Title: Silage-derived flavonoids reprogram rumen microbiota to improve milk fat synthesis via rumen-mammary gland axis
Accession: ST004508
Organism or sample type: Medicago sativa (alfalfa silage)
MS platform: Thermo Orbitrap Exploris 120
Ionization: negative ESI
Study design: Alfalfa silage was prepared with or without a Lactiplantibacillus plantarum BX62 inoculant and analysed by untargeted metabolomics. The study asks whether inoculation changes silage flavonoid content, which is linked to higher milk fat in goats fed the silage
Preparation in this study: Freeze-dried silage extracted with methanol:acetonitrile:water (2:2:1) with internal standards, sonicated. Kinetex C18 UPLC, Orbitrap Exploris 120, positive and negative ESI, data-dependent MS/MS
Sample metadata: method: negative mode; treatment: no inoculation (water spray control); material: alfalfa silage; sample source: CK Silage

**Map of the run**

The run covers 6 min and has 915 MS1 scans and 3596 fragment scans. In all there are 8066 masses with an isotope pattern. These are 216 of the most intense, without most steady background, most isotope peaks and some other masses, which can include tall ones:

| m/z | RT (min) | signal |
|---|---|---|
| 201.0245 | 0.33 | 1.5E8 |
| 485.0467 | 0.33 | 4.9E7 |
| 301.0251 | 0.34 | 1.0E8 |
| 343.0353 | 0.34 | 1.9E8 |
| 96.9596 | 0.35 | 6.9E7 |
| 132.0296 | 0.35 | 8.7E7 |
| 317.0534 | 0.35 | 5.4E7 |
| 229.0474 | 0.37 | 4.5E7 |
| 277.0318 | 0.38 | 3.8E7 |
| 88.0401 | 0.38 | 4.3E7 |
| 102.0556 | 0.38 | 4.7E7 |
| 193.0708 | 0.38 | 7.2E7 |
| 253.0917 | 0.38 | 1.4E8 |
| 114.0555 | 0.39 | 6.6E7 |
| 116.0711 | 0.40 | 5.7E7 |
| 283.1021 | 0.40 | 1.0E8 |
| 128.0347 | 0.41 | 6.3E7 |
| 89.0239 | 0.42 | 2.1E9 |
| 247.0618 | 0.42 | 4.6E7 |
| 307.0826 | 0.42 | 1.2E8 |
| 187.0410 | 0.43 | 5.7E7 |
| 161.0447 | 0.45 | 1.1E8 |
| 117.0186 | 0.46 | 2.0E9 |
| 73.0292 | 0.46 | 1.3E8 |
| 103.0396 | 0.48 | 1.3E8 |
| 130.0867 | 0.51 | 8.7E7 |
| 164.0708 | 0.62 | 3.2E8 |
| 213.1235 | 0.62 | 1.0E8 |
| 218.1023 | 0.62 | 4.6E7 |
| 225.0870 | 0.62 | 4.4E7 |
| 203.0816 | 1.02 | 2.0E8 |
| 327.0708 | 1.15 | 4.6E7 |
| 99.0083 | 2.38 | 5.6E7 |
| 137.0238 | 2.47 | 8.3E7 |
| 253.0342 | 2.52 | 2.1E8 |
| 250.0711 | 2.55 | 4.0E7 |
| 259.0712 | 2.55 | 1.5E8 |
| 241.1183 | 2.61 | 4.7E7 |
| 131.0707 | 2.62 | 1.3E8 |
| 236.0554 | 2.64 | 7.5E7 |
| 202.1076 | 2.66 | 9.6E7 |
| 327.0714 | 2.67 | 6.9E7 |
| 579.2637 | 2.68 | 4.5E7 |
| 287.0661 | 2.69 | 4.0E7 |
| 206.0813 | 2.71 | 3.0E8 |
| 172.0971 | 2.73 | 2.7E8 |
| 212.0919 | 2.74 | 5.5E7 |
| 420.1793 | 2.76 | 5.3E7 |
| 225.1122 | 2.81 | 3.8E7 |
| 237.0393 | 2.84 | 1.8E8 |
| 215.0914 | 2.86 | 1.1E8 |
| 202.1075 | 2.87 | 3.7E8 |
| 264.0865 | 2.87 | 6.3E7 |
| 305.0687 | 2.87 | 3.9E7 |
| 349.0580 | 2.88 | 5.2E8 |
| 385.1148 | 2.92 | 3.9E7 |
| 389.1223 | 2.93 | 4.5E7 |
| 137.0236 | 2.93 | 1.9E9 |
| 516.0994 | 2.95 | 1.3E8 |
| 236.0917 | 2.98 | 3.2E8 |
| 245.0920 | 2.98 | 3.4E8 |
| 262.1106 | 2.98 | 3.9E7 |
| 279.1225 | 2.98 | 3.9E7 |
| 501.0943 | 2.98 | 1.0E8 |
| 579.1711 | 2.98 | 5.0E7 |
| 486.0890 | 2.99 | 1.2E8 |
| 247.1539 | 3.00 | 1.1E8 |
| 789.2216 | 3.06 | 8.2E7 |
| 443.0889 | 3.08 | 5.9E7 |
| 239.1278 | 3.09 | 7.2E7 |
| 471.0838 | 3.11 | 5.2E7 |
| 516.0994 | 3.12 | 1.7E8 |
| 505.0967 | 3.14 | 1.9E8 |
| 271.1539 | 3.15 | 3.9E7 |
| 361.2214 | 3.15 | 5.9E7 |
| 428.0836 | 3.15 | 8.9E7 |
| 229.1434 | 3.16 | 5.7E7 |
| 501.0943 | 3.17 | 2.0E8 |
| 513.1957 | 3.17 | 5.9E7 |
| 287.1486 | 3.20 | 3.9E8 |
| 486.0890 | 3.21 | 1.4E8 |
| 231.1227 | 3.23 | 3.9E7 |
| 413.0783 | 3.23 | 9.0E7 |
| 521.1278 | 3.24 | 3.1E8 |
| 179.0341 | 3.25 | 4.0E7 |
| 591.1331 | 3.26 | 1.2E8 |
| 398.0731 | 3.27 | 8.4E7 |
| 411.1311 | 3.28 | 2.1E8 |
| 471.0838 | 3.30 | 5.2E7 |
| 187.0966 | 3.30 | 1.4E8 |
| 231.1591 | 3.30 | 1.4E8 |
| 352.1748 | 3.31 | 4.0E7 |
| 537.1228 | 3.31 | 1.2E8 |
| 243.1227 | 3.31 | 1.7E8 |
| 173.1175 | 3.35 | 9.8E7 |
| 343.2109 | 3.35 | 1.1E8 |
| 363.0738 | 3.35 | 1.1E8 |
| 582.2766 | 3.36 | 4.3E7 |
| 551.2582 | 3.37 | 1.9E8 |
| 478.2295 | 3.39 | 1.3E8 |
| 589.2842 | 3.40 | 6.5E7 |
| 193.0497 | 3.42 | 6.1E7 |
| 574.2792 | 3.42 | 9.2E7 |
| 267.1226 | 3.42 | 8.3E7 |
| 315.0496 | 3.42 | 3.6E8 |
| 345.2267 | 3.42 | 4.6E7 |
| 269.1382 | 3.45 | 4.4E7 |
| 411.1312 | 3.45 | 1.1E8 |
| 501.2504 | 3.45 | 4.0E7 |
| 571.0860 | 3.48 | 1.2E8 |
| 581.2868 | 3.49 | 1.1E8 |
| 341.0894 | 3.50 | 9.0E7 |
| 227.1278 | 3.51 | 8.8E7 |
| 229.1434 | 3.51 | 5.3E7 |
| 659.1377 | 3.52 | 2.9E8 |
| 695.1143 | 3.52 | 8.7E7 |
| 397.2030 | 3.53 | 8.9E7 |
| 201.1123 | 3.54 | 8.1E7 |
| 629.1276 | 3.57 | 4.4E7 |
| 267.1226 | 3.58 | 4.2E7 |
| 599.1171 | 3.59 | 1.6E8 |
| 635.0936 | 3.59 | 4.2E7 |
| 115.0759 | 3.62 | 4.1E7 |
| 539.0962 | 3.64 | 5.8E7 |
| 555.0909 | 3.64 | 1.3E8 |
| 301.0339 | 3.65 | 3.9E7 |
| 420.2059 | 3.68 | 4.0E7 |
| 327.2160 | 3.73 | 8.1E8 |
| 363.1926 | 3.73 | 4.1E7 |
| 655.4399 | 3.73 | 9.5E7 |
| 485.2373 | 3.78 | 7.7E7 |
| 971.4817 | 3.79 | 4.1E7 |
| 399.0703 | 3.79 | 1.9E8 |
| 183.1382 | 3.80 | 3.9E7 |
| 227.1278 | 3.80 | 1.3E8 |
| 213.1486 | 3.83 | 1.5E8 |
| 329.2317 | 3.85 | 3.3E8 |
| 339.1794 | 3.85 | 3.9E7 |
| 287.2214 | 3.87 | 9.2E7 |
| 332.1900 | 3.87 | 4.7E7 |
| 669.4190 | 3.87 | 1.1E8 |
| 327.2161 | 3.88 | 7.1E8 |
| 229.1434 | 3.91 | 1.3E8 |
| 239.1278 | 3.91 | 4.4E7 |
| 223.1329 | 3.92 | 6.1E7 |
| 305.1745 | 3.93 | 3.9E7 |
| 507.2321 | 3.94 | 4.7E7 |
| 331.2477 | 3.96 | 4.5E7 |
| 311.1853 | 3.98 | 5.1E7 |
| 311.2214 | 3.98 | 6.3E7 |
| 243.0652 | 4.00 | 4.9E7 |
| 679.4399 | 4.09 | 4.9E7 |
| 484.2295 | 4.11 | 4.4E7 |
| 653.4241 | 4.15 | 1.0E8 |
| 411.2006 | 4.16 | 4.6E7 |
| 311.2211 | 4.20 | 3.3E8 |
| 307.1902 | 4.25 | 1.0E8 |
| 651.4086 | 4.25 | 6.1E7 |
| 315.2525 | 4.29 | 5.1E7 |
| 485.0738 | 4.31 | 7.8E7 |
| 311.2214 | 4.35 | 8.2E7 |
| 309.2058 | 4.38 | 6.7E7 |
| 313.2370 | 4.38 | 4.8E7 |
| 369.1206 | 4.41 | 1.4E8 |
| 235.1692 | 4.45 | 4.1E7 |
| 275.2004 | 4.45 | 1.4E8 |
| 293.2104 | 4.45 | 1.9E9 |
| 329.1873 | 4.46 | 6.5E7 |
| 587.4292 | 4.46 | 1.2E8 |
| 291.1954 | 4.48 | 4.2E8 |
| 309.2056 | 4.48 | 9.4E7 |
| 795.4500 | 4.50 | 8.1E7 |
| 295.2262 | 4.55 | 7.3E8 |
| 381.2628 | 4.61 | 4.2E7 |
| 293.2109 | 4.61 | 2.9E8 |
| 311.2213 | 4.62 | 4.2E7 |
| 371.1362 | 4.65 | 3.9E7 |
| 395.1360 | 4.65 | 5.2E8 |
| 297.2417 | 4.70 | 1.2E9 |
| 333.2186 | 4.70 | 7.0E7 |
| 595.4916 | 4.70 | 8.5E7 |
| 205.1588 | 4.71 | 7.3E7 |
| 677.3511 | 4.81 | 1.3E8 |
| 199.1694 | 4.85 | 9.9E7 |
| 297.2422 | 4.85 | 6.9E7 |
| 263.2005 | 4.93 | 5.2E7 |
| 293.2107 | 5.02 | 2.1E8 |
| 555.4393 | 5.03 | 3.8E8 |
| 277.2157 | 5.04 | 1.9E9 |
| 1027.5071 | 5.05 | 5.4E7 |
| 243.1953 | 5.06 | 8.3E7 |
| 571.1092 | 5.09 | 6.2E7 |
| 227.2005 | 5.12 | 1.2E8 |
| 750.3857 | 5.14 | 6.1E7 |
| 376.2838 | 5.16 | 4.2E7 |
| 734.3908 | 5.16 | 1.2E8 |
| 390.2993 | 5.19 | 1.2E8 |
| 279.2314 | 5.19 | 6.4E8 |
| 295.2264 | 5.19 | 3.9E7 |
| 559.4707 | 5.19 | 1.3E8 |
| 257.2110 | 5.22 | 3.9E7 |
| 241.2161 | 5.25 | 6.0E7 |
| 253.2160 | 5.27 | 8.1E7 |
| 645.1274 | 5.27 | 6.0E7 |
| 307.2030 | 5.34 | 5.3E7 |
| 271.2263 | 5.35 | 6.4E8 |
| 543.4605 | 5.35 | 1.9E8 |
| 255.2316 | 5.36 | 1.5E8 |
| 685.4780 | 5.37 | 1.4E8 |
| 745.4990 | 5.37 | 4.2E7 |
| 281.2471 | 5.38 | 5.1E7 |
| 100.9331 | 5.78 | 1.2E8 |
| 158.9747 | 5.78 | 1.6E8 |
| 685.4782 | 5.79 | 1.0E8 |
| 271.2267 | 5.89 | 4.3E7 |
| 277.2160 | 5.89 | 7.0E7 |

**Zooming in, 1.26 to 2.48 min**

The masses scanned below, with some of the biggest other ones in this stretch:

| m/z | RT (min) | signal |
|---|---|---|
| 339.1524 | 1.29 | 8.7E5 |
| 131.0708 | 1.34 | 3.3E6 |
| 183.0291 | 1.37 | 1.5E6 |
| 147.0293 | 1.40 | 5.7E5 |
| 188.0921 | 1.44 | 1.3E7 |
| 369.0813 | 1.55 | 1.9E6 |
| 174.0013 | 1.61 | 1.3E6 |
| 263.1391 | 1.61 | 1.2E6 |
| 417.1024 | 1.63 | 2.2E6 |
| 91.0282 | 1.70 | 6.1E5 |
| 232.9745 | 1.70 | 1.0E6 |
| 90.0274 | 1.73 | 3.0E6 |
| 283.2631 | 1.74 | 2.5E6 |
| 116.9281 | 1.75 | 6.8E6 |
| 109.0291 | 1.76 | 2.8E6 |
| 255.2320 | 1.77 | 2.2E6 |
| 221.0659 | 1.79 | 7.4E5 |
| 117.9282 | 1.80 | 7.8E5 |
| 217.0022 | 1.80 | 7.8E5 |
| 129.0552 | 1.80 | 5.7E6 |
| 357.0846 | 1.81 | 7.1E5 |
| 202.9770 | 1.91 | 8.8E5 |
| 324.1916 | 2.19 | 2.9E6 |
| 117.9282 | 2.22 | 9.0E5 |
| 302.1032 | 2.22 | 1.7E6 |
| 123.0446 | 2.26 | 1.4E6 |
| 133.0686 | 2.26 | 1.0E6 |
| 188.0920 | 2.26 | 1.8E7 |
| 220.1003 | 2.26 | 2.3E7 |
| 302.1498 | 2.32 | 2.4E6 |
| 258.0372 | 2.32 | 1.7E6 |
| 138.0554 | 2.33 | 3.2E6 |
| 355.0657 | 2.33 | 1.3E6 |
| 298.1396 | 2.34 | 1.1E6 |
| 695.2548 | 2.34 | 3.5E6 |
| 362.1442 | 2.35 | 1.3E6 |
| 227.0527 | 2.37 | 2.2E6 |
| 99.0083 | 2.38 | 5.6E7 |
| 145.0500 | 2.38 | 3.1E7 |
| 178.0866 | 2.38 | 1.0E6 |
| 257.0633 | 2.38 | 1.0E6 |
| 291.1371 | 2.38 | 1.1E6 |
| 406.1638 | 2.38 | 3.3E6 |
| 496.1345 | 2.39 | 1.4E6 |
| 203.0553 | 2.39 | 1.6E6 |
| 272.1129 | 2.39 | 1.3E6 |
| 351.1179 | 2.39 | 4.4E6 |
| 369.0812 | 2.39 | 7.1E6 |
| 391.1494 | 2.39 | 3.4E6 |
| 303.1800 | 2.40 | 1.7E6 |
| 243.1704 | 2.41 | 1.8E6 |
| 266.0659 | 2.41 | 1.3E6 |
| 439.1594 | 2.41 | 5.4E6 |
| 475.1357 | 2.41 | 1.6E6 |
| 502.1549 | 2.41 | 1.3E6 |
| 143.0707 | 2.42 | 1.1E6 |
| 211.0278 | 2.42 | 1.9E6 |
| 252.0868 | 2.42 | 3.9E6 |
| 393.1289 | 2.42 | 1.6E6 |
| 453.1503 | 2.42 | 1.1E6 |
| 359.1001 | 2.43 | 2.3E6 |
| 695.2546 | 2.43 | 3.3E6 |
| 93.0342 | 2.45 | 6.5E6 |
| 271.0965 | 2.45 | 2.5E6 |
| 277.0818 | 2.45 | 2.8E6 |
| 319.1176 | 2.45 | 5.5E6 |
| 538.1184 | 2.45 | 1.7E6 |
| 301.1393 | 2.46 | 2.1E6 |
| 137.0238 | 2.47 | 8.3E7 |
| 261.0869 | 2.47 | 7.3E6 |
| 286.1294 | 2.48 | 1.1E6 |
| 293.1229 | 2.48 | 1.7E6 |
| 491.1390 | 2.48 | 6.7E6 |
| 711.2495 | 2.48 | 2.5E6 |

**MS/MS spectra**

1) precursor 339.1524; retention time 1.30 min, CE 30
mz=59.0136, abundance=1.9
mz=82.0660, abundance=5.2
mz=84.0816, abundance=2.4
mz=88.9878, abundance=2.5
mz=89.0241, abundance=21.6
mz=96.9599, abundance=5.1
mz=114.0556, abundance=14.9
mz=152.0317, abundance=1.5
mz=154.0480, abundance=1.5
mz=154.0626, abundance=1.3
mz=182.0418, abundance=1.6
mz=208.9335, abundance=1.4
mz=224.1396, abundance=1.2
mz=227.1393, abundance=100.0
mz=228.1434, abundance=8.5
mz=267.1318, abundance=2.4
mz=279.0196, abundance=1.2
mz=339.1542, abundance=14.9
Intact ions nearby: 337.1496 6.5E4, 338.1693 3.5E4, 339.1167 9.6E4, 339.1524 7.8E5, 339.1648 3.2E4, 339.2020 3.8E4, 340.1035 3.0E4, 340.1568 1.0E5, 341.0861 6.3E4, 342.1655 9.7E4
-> Fragments with one fitting formula: 114.0556 C5H8NO2-, 89.0241 C3H5O3-, 82.0660 C5H8N-. No formula scored well. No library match.

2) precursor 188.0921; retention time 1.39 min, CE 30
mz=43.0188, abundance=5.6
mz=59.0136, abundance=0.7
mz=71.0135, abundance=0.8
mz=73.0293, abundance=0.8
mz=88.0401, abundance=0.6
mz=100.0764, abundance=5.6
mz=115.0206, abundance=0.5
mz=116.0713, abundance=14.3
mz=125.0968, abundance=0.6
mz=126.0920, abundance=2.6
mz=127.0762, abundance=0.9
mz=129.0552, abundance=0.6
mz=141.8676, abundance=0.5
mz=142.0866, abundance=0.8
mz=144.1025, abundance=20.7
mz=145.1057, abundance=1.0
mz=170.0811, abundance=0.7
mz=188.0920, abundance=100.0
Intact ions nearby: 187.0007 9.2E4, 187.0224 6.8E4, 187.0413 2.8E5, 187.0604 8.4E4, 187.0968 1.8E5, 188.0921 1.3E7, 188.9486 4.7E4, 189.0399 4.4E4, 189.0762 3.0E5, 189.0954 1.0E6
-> Putatively N-Lactoyl-valine (N-Lac-Val) (C8H15NO4, [M-H]-): C(C)(O)C(O)=NC(C(=O)O)C(C)C.
Peak assignments:
188.0920 = precursor
170.0811 = C8H12NO3- (loss of H2O)
144.1025 = C7H14NO2- (loss of CO2)
142.0866 = C7H12NO2- (loss of CH2O2)
126.0920 = C7H12NO- (loss of CH2O3)
116.0713 = C5H10NO2- (loss of C3H4O2)
100.0764 = C5H10NO- (loss of C3H4O3)
88.0401 = C3H6NO2-
71.0135 = C3H3O2-

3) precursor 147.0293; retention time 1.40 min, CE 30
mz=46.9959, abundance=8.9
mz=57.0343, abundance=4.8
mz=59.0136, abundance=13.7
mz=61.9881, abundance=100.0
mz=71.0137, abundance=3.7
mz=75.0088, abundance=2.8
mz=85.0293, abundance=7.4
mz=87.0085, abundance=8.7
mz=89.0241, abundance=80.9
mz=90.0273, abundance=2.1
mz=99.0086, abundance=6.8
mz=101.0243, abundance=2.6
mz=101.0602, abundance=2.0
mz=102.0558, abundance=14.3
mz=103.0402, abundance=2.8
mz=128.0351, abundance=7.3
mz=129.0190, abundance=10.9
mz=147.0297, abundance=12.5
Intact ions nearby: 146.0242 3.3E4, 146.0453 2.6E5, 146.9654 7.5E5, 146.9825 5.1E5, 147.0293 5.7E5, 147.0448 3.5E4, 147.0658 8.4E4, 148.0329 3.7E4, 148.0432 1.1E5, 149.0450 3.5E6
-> Composition C5H7O5-; not identified further. The spectrum may be mixed.

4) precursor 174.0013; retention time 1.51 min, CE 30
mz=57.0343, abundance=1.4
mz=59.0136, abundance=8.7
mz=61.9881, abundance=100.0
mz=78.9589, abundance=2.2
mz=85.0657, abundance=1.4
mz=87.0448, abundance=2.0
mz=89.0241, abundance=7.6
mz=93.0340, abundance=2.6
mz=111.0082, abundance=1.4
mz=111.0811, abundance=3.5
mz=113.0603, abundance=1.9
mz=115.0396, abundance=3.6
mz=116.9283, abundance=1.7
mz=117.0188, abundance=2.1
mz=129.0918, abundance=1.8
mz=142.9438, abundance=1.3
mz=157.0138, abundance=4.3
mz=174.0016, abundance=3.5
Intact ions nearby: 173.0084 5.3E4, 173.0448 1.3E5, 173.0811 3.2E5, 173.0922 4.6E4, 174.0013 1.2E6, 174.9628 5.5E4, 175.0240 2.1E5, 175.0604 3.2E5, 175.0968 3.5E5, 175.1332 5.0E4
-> No formula scored well. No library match.

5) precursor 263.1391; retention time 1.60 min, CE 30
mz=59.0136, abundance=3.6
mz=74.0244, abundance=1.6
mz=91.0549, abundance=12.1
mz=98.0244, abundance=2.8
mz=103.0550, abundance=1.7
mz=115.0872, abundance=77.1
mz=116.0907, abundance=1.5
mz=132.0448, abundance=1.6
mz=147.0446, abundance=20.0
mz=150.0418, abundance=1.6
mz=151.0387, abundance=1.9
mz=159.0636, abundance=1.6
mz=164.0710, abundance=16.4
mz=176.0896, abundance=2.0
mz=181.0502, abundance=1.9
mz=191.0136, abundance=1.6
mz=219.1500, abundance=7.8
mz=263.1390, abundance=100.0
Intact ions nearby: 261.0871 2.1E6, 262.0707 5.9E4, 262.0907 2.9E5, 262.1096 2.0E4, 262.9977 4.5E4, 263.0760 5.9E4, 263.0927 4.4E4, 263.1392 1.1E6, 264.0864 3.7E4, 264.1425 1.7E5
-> Level 2: Valylphenylalanine | C14H20N2O3 | [M-H]- | c1cccc(CC(NC(=O)C(N)C(C)C)C(=O)O)c1. (Carboxylic acids and derivatives).
Peak assignments:
263.1390 = precursor
219.1500 = C13H19N2O- (loss of CO2)
164.0710 = C9H10NO2- (*NC(Cc1ccccc1)C(=O)O)
147.0446 = C9H7O2- (*C(Cc1ccccc1)C(=O)O)
115.0872 = C5H11N2O- (*NC(=O)C(N)C(C)C)
91.0549 = C7H7- (*Cc1ccccc1)

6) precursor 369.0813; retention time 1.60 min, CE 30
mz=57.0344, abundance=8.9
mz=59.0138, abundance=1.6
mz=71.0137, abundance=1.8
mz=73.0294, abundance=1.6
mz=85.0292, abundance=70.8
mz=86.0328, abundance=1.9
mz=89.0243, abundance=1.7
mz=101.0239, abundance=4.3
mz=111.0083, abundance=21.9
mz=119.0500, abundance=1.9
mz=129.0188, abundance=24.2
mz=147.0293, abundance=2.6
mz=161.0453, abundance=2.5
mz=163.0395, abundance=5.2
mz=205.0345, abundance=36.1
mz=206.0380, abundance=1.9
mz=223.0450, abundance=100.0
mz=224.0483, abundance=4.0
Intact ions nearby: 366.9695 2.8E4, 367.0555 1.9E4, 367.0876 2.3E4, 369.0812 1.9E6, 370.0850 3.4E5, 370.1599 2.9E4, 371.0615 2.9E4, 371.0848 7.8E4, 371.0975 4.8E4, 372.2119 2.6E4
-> Level 3: related to the [M-H]- ion of Coumaroyl + C6H9O8, O=C(C=Cc1ccc(O)cc1)OC(C(=O)O)C(O)C(O)C(O)C(=O)O, with +CH2 (+14.0157 Da). Likely C16H18O10, observed as [M-H]-. The scaffold is a hypothesis.
Peak assignments:
223.0450 = C7H11O8-
205.0345 = C7H9O7-
163.0395 = C9H7O3-
147.0293 = C5H7O5-
129.0188 = C5H5O4-
119.0500 = C8H7O-
85.0292 = C4H5O2-

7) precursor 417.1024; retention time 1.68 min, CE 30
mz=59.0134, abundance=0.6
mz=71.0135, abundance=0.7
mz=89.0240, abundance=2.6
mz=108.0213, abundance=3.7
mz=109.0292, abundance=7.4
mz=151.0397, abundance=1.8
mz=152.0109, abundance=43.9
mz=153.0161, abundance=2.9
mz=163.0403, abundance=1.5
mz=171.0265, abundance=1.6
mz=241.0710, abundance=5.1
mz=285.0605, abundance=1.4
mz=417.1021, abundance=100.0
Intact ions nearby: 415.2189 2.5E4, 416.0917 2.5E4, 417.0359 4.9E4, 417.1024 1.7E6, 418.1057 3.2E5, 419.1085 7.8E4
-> [M-H]- of C17H22O12; a weak lead is O=C(O)c1cc(OC2OCC(O)C(O)C2OC2OCC(O)(CO)C2O)ccc1O or something close to it. Estimated probability 0.52. Class: Organooxygen compounds.
Candidates for C17H22O12 [M-H]-, with the chance of each:
O=C(O)c1cc(OC2OCC(O)C(O)C2OC2OCC(O)(CO)C2O)ccc1O, p=30%
something else, p=70%
Peak assignments:
417.1021 = precursor
241.0710 = C11H13O6-
152.0109 = C7H4O4-•
151.0397 = C8H7O3-
109.0292 = C6H5O2-
89.0240 = C3H5O3-

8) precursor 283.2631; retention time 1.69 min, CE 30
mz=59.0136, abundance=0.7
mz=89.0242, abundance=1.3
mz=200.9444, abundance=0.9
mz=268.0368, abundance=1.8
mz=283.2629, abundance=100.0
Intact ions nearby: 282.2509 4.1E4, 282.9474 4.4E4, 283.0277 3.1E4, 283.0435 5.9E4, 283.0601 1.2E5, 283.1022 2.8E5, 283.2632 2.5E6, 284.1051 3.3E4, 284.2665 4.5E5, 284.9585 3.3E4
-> Composition C18H35O2-; not identified further.

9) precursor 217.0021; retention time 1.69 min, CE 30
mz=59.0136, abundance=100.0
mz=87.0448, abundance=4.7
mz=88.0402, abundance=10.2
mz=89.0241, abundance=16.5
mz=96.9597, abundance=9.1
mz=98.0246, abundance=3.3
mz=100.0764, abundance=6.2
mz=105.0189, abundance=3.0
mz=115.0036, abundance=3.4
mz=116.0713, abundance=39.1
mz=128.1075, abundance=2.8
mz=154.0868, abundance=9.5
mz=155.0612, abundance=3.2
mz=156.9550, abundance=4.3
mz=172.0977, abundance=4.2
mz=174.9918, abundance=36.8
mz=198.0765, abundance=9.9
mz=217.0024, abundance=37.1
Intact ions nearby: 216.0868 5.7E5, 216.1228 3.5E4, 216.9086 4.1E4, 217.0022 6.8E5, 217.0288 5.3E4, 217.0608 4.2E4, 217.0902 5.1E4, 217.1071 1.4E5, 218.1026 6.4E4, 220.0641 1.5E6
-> Losses from the precursor: C2H2O to 174.9918. Fragments with one fitting formula: 89.0241 C3H5O3-, 59.0136 C2H3O2-. No formula scored well. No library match.

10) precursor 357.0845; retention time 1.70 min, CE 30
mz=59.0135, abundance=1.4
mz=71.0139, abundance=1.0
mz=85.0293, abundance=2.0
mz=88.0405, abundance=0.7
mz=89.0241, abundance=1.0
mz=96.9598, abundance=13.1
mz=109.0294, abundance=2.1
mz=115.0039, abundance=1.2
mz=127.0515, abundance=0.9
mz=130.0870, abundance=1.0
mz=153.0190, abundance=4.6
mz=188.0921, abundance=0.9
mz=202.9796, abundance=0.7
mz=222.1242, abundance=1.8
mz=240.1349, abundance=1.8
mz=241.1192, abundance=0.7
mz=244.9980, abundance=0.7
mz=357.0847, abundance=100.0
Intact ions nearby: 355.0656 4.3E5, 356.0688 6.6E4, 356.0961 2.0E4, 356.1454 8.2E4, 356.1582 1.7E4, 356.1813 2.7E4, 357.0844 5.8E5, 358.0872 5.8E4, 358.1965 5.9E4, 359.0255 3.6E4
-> Likely formula C12H22O10S ([M-H]-, ion C12H21O10S-). Estimated probability 0.75.
Peak assignments:
357.0847 = precursor
153.0190 = C7H5O4-
115.0039 = C4H3O4-
109.0294 = C6H5O2-
96.9598 = HO4S-
89.0241 = C3H5O3-
85.0293 = C4H5O2-
71.0139 = C3H3O2-
59.0135 = C2H3O2-

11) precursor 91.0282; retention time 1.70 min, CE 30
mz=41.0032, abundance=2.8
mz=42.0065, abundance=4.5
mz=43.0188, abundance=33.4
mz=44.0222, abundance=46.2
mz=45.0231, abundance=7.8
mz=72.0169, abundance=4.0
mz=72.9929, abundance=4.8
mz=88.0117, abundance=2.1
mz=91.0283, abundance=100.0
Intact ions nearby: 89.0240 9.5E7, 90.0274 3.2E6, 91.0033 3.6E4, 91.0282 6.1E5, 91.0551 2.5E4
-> Fragments with one fitting formula: 43.0188 C2H3O-. No formula scored well. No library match.

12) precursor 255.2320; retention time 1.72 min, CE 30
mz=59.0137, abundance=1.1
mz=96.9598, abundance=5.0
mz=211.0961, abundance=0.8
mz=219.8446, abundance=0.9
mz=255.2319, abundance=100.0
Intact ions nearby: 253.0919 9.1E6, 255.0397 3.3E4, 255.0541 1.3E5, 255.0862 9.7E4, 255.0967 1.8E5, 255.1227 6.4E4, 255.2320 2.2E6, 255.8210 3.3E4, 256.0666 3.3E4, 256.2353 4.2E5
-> Ion formula probably C16H31O2-.

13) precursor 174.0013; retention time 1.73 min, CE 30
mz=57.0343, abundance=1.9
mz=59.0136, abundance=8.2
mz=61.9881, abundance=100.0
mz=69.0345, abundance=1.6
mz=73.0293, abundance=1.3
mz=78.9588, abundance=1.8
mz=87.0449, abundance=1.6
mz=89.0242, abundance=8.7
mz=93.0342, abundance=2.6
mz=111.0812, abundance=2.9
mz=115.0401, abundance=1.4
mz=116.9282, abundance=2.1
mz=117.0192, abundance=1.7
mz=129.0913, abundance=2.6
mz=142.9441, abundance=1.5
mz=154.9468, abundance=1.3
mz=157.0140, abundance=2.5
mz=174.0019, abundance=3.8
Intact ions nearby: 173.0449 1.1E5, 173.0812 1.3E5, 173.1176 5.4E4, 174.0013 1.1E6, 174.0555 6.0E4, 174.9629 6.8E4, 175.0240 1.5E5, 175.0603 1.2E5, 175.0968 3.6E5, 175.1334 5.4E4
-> No formula scored well. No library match.

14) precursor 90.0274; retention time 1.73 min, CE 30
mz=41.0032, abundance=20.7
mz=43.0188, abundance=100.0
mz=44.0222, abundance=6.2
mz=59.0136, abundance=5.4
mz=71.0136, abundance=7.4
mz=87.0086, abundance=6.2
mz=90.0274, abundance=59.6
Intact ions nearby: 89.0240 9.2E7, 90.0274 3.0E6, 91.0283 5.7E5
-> Composition C3H5O3-; not identified further. The selected precursor is its M+1 isotope peak. Estimated probability 0.98.

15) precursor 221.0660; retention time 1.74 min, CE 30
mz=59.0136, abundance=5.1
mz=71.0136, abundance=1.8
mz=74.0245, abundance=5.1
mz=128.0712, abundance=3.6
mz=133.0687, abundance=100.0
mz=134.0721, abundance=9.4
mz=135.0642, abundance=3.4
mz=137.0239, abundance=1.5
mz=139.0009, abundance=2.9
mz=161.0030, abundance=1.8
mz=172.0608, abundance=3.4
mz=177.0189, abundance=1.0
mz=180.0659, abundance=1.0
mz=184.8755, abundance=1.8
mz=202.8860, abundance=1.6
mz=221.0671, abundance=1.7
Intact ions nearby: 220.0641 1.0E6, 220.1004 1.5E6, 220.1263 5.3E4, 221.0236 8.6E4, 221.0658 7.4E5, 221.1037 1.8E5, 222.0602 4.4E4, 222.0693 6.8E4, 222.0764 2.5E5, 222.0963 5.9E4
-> Fragments with one fitting formula: 74.0245 C2H4NO2-, 59.0136 C2H3O2-. Ranked ion formulas (unconfirmed): C9H17O2S2- 0.26. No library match.

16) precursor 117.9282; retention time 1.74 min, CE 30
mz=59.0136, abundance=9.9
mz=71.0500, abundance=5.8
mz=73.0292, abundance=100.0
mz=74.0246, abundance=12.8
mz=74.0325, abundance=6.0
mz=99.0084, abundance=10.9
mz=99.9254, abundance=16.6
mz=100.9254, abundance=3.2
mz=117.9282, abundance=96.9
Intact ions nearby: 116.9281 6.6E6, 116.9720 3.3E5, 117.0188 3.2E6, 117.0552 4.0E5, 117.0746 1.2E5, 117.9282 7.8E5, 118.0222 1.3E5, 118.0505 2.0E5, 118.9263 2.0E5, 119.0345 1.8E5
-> No formula scored well. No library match.

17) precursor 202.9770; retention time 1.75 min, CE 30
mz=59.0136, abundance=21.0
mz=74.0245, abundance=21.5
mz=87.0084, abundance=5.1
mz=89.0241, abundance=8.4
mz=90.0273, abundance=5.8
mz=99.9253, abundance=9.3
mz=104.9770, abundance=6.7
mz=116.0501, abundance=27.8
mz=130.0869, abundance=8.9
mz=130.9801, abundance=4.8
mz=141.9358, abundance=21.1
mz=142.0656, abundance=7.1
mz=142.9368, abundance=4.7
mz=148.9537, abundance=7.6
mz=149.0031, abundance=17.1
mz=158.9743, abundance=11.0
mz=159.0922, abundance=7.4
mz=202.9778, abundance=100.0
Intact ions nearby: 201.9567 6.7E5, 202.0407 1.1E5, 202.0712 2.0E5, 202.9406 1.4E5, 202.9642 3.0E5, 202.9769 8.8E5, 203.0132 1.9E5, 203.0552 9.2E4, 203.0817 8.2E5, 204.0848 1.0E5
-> Fragments with one fitting formula: 87.0084 C3H3O3-. No formula scored well. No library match. The spectrum may be mixed.

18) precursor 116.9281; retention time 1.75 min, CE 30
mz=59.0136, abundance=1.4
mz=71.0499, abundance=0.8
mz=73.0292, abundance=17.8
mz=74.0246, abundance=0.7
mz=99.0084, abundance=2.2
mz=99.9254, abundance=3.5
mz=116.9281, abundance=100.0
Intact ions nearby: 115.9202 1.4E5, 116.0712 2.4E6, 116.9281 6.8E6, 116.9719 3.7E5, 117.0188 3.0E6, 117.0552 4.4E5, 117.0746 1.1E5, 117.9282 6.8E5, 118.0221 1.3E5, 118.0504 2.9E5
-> No formula scored well. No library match.

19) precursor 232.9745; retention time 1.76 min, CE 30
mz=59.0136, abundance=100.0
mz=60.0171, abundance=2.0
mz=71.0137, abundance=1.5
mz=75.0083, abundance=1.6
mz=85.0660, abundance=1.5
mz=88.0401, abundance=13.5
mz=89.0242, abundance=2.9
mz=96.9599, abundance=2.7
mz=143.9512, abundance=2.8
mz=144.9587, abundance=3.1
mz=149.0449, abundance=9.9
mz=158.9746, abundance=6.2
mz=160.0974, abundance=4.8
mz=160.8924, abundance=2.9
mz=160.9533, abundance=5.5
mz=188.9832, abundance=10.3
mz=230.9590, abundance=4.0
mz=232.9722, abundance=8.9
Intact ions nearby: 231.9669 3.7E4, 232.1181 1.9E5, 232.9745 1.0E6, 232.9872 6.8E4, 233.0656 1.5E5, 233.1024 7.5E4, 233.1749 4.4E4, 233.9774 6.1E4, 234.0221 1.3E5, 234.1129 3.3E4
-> Fragments with one fitting formula: 59.0136 C2H3O2-. Ranked ion formulas (unconfirmed): C7H5O7S- 0.21. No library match.

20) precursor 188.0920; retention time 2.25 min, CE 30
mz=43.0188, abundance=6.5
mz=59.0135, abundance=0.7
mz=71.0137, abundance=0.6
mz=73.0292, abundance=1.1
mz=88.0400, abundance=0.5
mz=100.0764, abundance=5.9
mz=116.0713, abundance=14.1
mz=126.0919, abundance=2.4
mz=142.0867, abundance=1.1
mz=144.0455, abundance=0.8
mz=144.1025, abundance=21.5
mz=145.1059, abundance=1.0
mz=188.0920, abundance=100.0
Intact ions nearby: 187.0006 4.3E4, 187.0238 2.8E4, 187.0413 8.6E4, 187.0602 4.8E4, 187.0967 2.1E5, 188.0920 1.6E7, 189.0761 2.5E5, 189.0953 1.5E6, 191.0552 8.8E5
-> [M-H]-, C8H15NO4, CC(O)C(O)=NC(C(=O)O)C(C)C, N-Lactoyl-valine (N-Lac-Val) [level 2]. Class: Organic acids and derivatives > Carboxylic acids and derivatives.
Peak assignments:
188.0920 = precursor
144.1025 = C7H14NO2- (loss of CO2)
142.0867 = C7H12NO2- (loss of CH2O2)
126.0919 = C7H12NO- (loss of CH2O3)
116.0713 = C5H10NO2- (loss of C3H4O2)
100.0764 = C5H10NO- (loss of C3H4O3)
88.0400 = C3H6NO2-
71.0137 = C3H3O2-

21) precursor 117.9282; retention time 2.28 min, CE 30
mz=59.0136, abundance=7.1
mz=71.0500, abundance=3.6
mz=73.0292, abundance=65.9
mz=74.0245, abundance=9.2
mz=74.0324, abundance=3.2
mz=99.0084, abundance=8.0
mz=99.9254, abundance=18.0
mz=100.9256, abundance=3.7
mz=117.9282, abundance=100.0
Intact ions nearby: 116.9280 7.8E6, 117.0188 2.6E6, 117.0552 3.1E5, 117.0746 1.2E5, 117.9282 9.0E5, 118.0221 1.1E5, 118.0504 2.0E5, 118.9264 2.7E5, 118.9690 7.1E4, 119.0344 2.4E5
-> No formula scored well. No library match.

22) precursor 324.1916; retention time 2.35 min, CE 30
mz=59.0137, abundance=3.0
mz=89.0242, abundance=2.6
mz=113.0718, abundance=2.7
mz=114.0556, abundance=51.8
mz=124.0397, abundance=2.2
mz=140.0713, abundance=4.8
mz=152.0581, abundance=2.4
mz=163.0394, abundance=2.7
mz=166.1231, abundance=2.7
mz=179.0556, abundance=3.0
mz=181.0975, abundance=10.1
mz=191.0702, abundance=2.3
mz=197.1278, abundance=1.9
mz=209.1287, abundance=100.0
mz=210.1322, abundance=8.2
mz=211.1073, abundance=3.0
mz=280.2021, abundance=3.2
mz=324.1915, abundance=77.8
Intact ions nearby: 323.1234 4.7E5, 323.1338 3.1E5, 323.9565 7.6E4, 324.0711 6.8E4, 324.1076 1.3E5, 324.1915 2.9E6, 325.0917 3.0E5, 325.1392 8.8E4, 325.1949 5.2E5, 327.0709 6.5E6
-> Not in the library, but it fragments like Val-pro-pro (CC(C)C(N)C(=O)N1CCCC1C(=O)N1CCCC1C(=O)O) offset by +14.0157 = +CH2. So [M-H]- of C16H27N3O4. Suggests one more CH2 (methylated form or homolog). The scaffold is a hypothesis.
Peak assignments:
324.1915 = precursor
280.2021 = C15H26N3O2- (loss of CO2)
209.1287 = C11H17N2O2-
181.0975 = C9H13N2O2-
166.1231 = C10H16NO-
140.0713 = C7H10NO2-
114.0556 = C5H8NO2-

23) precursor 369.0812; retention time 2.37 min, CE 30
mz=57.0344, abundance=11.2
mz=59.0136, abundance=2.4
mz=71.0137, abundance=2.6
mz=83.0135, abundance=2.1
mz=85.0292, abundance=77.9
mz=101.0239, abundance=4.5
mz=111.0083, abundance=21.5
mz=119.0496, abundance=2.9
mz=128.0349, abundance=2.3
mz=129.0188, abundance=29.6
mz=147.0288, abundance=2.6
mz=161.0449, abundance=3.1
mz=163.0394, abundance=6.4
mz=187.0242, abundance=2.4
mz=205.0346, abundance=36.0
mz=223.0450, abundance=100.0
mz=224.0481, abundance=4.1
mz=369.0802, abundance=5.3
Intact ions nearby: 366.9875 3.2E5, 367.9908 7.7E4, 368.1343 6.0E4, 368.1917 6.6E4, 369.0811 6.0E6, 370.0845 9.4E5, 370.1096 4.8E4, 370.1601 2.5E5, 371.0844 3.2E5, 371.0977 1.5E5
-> Level 3: related to the [M-H]- ion of Coumaroyl + C6H9O8, O=C(C=Cc1ccc(O)cc1)OC(C(=O)O)C(O)C(O)C(O)C(=O)O, with +CH2 (+14.0157 Da). So [M-H]- of C16H18O10. The formula is firmer than the structure.
Peak assignments:
369.0802 = precursor
223.0450 = C7H11O8-
205.0346 = C7H9O7-
163.0394 = C9H7O3-
147.0288 = C5H7O5-
129.0188 = C5H5O4-
119.0496 = C8H7O-
85.0292 = C4H5O2-

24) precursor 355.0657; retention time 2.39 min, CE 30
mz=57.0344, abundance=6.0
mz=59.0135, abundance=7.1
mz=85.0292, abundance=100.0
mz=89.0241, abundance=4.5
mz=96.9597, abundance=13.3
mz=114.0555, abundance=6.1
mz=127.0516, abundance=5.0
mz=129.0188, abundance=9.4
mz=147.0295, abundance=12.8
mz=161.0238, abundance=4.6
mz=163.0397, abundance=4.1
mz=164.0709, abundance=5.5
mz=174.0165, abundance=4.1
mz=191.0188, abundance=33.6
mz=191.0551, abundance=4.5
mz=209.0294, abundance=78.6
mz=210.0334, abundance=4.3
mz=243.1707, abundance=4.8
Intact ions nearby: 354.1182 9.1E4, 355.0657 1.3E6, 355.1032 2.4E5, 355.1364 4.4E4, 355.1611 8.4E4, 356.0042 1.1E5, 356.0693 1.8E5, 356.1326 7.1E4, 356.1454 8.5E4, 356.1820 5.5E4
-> Formula C15H16O10, ion [M-H]-. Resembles Coumaroyl + C6H9O8 (O=C(C=Cc1ccc(O)cc1)OC(C(=O)O)C(O)C(O)C(O)C(=O)O) but not peak for peak; possibly an isomer.
Peak assignments:
209.0294 = C6H9O8-
191.0188 = C6H7O7-
163.0397 = C9H7O3-
147.0295 = C5H7O5-
129.0188 = C5H5O4-
89.0241 = C3H5O3-
85.0292 = C4H5O2-
59.0135 = C2H3O2-

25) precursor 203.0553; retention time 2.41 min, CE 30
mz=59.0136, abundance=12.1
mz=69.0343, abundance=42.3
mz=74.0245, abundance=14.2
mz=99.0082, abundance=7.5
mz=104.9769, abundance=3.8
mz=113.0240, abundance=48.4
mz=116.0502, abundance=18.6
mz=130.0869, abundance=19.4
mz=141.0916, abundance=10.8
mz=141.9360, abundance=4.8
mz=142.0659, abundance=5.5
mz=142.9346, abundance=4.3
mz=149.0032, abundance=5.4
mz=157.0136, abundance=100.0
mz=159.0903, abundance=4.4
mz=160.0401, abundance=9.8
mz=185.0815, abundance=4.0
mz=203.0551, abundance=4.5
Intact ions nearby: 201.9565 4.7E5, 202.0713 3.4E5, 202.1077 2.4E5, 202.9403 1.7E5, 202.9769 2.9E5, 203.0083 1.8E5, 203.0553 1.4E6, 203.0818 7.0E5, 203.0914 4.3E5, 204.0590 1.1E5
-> Composition C8H11O6-; not identified further. Estimated probability 0.99.
Peak assignments:
203.0551 = precursor
157.0136 = C6H5O5- (loss of C2H6O)
113.0240 = C5H5O3- (loss of C3H6O3)
99.0082 = C4H3O3-
69.0343 = C4H5O-
59.0136 = C2H3O2-

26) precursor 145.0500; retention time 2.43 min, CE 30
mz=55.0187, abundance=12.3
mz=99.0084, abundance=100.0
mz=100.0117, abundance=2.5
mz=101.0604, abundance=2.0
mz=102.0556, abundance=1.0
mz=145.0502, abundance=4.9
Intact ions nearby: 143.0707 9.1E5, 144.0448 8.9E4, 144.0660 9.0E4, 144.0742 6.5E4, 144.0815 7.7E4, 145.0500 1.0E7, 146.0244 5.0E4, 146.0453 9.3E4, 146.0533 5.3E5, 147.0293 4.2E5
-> Composition C6H9O4-; not identified further. Estimated probability 1.00.
Peak assignments:
145.0502 = precursor
99.0084 = C4H3O3- (loss of C2H6O)
55.0187 = C3H3O- (loss of C3H6O3)

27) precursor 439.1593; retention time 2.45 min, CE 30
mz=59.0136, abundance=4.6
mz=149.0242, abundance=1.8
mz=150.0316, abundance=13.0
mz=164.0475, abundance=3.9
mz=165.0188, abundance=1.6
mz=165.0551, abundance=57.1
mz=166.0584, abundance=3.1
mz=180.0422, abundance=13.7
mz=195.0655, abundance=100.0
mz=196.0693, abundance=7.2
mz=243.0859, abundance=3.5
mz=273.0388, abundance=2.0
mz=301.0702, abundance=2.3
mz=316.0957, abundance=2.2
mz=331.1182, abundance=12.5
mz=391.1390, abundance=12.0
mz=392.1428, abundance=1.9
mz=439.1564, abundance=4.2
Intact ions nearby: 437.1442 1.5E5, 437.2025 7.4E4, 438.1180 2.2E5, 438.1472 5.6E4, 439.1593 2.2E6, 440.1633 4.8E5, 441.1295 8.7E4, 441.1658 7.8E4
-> Composition C21H27O10-; not identified further. Estimated probability 0.99.
Peak assignments:
439.1564 = precursor
391.1390 = C20H23O8- (loss of CH4O2)
331.1182 = C18H19O6-
195.0655 = C10H11O4-
180.0422 = C9H8O4-•
165.0551 = C9H9O3-
150.0316 = C8H6O3-•
59.0136 = C2H3O2-

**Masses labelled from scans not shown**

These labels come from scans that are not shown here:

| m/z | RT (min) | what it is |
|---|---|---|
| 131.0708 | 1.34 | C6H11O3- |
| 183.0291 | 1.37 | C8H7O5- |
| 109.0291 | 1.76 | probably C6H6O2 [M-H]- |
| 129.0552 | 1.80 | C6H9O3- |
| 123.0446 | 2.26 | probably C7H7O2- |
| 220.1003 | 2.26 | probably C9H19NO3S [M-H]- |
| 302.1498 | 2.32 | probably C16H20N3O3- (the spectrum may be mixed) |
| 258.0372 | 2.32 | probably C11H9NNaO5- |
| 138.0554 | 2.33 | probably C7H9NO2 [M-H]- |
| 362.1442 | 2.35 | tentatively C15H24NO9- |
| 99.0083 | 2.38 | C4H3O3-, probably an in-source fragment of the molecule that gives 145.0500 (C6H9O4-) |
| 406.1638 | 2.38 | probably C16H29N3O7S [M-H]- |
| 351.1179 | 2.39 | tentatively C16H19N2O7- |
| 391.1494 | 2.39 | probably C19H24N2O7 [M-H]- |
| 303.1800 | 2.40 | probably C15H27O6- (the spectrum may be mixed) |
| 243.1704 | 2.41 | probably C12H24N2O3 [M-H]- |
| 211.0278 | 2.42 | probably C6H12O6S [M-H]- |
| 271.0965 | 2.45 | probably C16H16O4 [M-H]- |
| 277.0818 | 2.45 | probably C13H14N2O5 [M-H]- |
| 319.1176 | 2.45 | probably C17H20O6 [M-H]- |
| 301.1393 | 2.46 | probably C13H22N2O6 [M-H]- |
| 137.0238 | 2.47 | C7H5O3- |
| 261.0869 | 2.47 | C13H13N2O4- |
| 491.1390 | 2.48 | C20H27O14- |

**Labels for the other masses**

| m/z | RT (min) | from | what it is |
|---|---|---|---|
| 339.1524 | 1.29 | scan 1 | no label |
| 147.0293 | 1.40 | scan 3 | probably C5H7O5- (the spectrum may be mixed) |
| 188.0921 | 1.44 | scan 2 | putatively N-Lactoyl-valine (N-Lac-Val), C8H15NO4 [M-H]- |
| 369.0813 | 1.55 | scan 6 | probably C16H18O10 [M-H]- |
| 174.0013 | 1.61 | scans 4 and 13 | no label |
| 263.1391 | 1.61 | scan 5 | putatively Valylphenylalanine, C14H20N2O3 [M-H]- |
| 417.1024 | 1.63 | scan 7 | tentatively O=C(O)c1cc(OC2OCC(O)C(O)C2OC2OCC(O)(CO)C2O)ccc1O or an isomer, C17H22O12 [M-H]- |
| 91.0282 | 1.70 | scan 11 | no label |
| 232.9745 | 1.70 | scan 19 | no label |
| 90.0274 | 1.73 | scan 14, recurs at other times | perhaps an isotope peak of C3H5O3- (perhaps background, or a peak's tail) |
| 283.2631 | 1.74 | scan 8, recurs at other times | probably C18H35O2- (perhaps background, or a peak's tail) |
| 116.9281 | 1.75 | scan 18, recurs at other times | no label (perhaps background, or a peak's tail) |
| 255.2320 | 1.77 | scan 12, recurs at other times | tentatively C16H31O2- (perhaps background, or a peak's tail) |
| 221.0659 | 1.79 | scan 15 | no label |
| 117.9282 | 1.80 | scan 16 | no label |
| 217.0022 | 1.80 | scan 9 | no label |
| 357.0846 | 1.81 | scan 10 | probably C12H22O10S [M-H]- |
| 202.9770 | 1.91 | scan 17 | no label |
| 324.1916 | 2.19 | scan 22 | probably C16H27N3O4 [M-H]- |
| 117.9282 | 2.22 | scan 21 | no label |
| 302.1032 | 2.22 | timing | probably [M-H+CH3COONa]- of the molecule that gives 220.1003 (C9H19NO3S) |
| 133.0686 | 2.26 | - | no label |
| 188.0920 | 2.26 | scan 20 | putatively N-Lactoyl-valine (N-Lac-Val), C8H15NO4 [M-H]- |
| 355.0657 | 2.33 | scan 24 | tentatively Coumaroyl + C6H9O8 or an isomer, C15H16O10 [M-H]- |
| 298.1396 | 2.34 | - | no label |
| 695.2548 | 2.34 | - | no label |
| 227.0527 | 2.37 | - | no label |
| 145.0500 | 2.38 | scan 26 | C6H9O4- |
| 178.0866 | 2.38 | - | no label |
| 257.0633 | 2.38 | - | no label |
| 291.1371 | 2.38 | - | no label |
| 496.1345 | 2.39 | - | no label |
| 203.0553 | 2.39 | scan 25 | C8H11O6- |
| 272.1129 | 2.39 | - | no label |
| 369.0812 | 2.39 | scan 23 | probably C16H18O10 [M-H]- |
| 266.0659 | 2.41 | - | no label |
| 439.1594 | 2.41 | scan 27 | C21H27O10-, which with 475.1357 and 502.1549 fits [M-H]- of C21H28O10 |
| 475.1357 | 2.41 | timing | probably [M+Cl]- of the molecule that gives 439.1594 (C21H28O10) |
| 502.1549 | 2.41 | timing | probably [M+NO3]- of the molecule that gives 439.1594 (C21H28O10) |
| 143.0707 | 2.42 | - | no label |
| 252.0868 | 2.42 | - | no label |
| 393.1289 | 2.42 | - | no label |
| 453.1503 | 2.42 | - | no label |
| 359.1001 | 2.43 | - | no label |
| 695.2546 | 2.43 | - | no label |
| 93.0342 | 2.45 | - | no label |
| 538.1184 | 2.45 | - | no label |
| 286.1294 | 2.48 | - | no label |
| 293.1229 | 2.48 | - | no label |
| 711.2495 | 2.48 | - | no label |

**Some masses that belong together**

- At 2.26 min, 2 masses probably come from one molecule, C9H19NO3S: 220.1003 [M-H]- and 302.1032 [M-H+CH3COONa]-.
- At 2.41 min, 3 masses probably come from one molecule, C21H28O10: 439.1594 [M-H]-, 475.1357 [M+Cl]- and 502.1549 [M+NO3]-.